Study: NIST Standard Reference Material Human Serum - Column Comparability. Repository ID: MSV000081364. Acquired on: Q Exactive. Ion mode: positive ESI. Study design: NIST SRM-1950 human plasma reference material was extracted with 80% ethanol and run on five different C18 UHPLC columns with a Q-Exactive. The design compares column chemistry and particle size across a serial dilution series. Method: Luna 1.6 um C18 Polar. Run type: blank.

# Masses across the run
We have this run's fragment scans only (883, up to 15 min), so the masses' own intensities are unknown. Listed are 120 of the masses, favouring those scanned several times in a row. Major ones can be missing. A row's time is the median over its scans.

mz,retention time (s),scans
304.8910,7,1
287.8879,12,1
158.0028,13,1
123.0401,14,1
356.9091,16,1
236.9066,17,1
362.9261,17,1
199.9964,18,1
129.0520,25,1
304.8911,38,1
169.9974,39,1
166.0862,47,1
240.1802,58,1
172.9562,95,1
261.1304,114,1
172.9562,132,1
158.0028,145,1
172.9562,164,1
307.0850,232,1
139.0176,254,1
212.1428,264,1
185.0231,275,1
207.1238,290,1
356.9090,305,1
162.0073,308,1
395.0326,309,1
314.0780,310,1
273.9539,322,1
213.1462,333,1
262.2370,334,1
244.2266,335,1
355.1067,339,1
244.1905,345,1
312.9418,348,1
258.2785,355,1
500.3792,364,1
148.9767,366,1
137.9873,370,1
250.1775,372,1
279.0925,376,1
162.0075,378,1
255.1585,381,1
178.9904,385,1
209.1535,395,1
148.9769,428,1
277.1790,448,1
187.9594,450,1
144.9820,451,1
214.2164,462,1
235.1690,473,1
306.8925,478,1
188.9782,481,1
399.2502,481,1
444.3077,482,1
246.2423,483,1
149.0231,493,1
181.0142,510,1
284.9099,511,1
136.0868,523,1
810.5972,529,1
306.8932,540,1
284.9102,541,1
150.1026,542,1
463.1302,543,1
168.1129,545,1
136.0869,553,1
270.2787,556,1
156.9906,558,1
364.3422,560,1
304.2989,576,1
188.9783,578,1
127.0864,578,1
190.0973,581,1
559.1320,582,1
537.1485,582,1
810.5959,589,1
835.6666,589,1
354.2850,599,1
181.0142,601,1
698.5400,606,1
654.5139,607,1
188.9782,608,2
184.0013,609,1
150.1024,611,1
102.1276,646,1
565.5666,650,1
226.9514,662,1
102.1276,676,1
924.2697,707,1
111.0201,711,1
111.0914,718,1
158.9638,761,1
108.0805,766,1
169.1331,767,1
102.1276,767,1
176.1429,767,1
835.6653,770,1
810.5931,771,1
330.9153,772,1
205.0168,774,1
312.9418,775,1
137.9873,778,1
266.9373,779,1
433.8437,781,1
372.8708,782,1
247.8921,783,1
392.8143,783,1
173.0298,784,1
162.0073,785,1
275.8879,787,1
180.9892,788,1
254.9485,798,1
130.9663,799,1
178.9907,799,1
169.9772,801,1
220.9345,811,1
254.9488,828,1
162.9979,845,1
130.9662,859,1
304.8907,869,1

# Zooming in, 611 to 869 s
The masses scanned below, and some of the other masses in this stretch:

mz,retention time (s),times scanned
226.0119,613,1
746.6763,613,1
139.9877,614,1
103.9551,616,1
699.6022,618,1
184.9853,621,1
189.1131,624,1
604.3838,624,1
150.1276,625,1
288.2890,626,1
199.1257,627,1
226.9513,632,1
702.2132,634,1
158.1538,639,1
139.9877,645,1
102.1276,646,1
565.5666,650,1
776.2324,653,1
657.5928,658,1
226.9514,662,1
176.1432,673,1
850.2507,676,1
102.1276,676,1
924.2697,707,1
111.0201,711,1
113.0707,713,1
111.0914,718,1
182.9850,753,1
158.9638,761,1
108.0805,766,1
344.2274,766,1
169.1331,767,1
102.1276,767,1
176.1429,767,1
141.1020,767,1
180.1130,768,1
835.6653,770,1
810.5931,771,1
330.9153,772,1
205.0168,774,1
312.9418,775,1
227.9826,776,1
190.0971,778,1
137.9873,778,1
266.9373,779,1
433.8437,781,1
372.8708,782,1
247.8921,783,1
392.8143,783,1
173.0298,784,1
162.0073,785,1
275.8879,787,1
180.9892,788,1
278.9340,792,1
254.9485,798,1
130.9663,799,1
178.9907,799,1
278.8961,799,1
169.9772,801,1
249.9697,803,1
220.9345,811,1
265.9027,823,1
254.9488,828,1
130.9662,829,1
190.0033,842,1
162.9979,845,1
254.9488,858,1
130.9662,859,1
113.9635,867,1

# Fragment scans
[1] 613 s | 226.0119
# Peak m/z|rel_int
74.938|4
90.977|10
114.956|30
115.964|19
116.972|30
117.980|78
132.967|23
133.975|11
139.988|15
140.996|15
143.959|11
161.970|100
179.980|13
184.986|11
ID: Likely inorganic or metal-containing ion.

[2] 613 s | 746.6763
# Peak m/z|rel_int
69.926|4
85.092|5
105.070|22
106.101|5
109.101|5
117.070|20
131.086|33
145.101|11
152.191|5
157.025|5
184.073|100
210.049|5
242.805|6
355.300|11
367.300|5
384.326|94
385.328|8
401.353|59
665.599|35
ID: Formula candidates: C44H93NO5P+ 0.22.

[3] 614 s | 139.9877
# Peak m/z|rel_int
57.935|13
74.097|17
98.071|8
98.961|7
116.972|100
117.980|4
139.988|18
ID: Probably not a sample metabolite as such: nickel adduct ion, NiC4H6N2+.

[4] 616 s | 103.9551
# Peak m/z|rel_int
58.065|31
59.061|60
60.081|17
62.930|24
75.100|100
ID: Likely inorganic or metal-containing ion. A better scan would help confirm this.

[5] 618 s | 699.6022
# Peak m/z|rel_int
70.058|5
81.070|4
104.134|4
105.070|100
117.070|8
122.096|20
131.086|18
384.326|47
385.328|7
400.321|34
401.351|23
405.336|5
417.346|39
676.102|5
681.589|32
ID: Best ion formula, uncertain: C44H79N2O4+.
Possible structures for C44H78N2O4 [M+H]+ (probability):
15% CCCCCCC(O)CC=CCCCCCCCC(=O)NCc1cccc(CNC(=O)CCCCCCCCCCC(O)CCCCCC)c1 (in silico)
85% something else
Assigned peaks:
81.070: C6H9+
105.070: C8H9+
117.070: C9H9+
122.096: C8H12N+
131.086: C10H11+
384.326: C26H42NO+
400.321: C26H42NO2+
401.351: C26H45N2O+
405.336: C26H45O3+
417.346: C26H45N2O2+

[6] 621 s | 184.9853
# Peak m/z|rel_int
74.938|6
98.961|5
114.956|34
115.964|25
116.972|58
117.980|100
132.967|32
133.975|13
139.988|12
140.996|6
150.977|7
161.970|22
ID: Likely inorganic or metal-containing ion.

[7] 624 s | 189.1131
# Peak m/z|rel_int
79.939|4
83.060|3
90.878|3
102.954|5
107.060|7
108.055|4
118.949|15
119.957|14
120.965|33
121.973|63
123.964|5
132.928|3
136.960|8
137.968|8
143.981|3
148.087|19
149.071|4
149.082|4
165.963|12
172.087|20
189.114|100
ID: Likely inorganic or metal-containing ion.

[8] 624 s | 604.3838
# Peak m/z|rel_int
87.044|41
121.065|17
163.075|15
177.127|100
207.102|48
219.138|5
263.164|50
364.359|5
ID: [M+NH4]+ of C34H50O8, probably Cc1cc(CCC(=O)OCCOCCOCCOC(=O)CCc2cc(C)c(O)c(C(C)(C)C)c2)cc(C(C)(C)C)c1O. Likely class: Benzene and substituted derivatives.
Possible structures for C34H50O8 [M+NH4]+ (probability):
84% Cc1cc(CCC(=O)OCCOCCOCCOC(=O)CCc2cc(C)c(O)c(C(C)(C)C)c2)cc(C(C)(C)C)c1O
16% something else
Assigned peaks:
87.044: C4H7O2+
121.065: C8H9O+
163.075: C10H11O2+
177.127: C12H17O+ (piece *Cc1cc(C)c(O)c(C(C)(C)C)c1)
207.102: C12H15O3+
219.138: C14H19O2+ (piece *C(=O)CCc1cc(C)c(O)c(C(C)(C)C)c1)
263.164: C16H23O3+ (piece *CCOC(=O)CCc1cc(C)c(O)c(C(C)(C)C)c1)

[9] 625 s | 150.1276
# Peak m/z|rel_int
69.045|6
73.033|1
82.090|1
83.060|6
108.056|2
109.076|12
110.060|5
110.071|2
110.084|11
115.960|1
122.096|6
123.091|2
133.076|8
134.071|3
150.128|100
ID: Composition C10H16N+; not identified further.

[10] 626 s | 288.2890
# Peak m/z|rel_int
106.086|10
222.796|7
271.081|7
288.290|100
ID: Composition C17H38NO2+; not identified further.

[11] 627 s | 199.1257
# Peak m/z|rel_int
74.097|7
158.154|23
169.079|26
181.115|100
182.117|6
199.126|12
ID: Losses from the precursor: H2O to 181.115.

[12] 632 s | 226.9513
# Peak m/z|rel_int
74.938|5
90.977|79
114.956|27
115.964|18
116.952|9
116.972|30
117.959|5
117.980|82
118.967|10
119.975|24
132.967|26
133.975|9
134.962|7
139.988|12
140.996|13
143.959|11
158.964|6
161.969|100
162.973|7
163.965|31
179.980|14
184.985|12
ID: Likely salt cluster ion.

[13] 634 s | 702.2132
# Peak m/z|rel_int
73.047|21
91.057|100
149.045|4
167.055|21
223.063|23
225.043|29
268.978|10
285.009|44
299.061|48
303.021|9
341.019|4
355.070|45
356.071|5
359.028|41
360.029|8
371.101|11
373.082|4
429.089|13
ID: Likely siloxane background ion.

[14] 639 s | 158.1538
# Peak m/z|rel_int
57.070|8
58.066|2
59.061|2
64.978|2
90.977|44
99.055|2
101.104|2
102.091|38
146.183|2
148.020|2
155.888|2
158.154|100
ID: C9H20NO+; most likely C9H19NO as [M+H]+. No structure assigned.
Possible structures for C9H19NO [M+H]+ (probability):
4% 3-methyl-N-(2-methylpropyl)butanamide, CC(C)CNC(=O)CC(C)C
4% N,N-dibutylformamide, CCCCN(C=O)CCCC
4% N-(2-methylpropyl)pentanamide, CCCCC(=O)NCC(C)C
88% something else
Assigned peaks:
57.070: C4H9+
58.066: C3H8N+
102.091: C5H12NO+ (loss of C4H8)
158.154: precursor

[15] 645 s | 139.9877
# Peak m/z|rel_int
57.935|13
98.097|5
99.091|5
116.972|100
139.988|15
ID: Probably not a sample metabolite as such: nickel adduct ion, NiC4H6N2+.

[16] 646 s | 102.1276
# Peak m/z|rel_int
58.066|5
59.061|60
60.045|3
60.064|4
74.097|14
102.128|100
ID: Composition C6H16N+; not identified further.

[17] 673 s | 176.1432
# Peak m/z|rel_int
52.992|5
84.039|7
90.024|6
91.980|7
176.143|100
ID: Best ion formula, uncertain: C12H18N+.

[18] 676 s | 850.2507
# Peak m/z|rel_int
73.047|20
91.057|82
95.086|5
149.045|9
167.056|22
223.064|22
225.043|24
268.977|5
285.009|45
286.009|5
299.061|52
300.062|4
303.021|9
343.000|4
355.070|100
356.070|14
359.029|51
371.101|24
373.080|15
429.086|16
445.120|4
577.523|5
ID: Likely siloxane background ion.

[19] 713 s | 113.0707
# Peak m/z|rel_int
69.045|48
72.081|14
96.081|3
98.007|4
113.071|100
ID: C5H9N2O+; most likely C5H8N2O as [M+H]+. No structure assigned. Likely class: Azoles.
Possible structures for C5H8N2O [M+H]+ (probability):
49% OCCn1ccnc1
51% something else
Assigned peaks:
69.045: C3H5N2+ (loss of C2H4O)
113.071: precursor

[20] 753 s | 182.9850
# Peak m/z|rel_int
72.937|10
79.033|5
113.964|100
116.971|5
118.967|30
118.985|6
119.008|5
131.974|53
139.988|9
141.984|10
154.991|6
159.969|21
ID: Likely inorganic or metal-containing ion.

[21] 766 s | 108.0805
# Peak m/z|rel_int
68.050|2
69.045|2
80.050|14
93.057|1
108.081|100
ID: C7H10N+; most likely C7H9N as [M+H]+. No structure assigned.
Possible structures (probability):
10% 3-ethylpyridine, CCc1cccnc1 as [M+H]+
5% 1-ethylpyridin-1-ium, CC[n+]1ccccc1 as [M]+
85% something else
Assigned peaks:
68.050: C4H6N+ (loss of C3H4)
80.050: C5H6N+ (loss of C2H4)
108.081: precursor

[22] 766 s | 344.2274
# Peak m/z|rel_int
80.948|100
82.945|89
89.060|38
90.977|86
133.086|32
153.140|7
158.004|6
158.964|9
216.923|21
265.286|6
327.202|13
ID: Composition C14H34NO8+; not identified further. A better scan would help confirm this. Much of the strong signal is not assigned to this ion.

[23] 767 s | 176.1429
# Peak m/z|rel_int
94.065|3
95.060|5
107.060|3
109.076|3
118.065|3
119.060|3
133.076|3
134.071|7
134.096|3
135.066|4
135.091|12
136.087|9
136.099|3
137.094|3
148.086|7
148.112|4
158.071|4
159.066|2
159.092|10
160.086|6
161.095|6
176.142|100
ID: Best ion formula, uncertain: C12H18N+.

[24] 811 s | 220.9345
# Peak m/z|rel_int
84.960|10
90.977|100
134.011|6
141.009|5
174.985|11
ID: Likely inorganic or metal-containing ion.

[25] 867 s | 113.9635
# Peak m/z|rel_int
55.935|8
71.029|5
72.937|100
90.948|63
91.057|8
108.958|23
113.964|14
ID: Probably not a sample metabolite as such: iron adduct ion, FeC2H4NO+.

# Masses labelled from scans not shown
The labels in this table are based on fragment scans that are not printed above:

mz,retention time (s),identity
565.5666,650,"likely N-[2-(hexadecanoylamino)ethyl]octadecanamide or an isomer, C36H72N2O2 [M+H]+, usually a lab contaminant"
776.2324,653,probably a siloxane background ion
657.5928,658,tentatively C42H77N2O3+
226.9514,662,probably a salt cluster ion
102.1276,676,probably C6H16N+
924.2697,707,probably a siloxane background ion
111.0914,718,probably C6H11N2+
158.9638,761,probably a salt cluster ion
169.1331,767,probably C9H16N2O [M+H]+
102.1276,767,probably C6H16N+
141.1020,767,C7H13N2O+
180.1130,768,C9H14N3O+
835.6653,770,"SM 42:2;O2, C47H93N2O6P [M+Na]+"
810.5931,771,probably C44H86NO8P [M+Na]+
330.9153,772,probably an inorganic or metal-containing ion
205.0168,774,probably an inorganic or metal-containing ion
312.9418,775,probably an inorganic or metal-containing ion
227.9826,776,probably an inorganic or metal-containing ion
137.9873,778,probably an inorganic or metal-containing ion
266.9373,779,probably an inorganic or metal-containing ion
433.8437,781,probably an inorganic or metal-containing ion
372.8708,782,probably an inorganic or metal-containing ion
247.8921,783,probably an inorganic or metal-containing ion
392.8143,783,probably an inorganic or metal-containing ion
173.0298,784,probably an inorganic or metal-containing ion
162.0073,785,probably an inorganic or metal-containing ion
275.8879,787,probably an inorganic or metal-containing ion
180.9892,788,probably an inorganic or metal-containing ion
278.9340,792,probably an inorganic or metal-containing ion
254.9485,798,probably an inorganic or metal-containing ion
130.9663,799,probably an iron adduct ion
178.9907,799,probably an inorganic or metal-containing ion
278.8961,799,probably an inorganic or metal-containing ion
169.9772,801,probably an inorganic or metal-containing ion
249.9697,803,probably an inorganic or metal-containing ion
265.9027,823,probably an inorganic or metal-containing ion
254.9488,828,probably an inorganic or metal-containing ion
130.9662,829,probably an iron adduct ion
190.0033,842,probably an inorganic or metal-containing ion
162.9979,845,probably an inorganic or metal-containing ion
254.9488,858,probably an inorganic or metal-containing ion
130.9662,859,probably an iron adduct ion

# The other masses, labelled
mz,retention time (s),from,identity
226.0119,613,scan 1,probably an inorganic or metal-containing ion
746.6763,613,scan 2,unassigned
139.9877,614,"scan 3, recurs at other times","probably a nickel adduct ion (perhaps background, or a peak's tail)"
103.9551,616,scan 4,probably an inorganic or metal-containing ion
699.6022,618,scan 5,tentatively C44H79N2O4+
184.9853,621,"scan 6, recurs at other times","probably an inorganic or metal-containing ion (perhaps background, or a peak's tail)"
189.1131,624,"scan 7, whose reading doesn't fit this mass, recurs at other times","unassigned (perhaps background, or a peak's tail)"
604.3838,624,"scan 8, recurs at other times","likely Cc1cc(CCC(=O)OCCOCCOCCOC(=O)CCc2cc(C)c(O)c(C(C)(C)C)c2)cc(C(C)(C)C)c1O, C34H50O8 [M+NH4]+, usually a lab contaminant (perhaps background, or a peak's tail)"
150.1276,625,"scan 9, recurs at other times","probably C10H16N+ (perhaps background, or a peak's tail)"
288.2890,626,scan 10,probably C17H38NO2+
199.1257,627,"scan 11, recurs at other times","unassigned (perhaps background, or a peak's tail)"
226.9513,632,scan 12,probably a salt cluster ion
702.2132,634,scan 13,probably a siloxane background ion
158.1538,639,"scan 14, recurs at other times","probably C9H19NO [M+H]+ (perhaps background, or a peak's tail)"
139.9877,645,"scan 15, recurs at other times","probably a nickel adduct ion (perhaps background, or a peak's tail)"
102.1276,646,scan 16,probably C6H16N+
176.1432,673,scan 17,tentatively C12H18N+
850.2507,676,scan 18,probably a siloxane background ion
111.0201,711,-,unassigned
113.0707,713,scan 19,probably C5H8N2O [M+H]+
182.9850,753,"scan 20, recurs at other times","probably an inorganic or metal-containing ion (perhaps background, or a peak's tail)"
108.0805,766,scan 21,probably C7H9N [M+H]+
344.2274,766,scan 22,probably C14H34NO8+ (the spectrum may be mixed)
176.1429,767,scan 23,tentatively C12H18N+
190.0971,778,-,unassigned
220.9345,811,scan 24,probably an inorganic or metal-containing ion
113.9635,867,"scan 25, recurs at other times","probably an iron adduct ion (perhaps background, or a peak's tail)"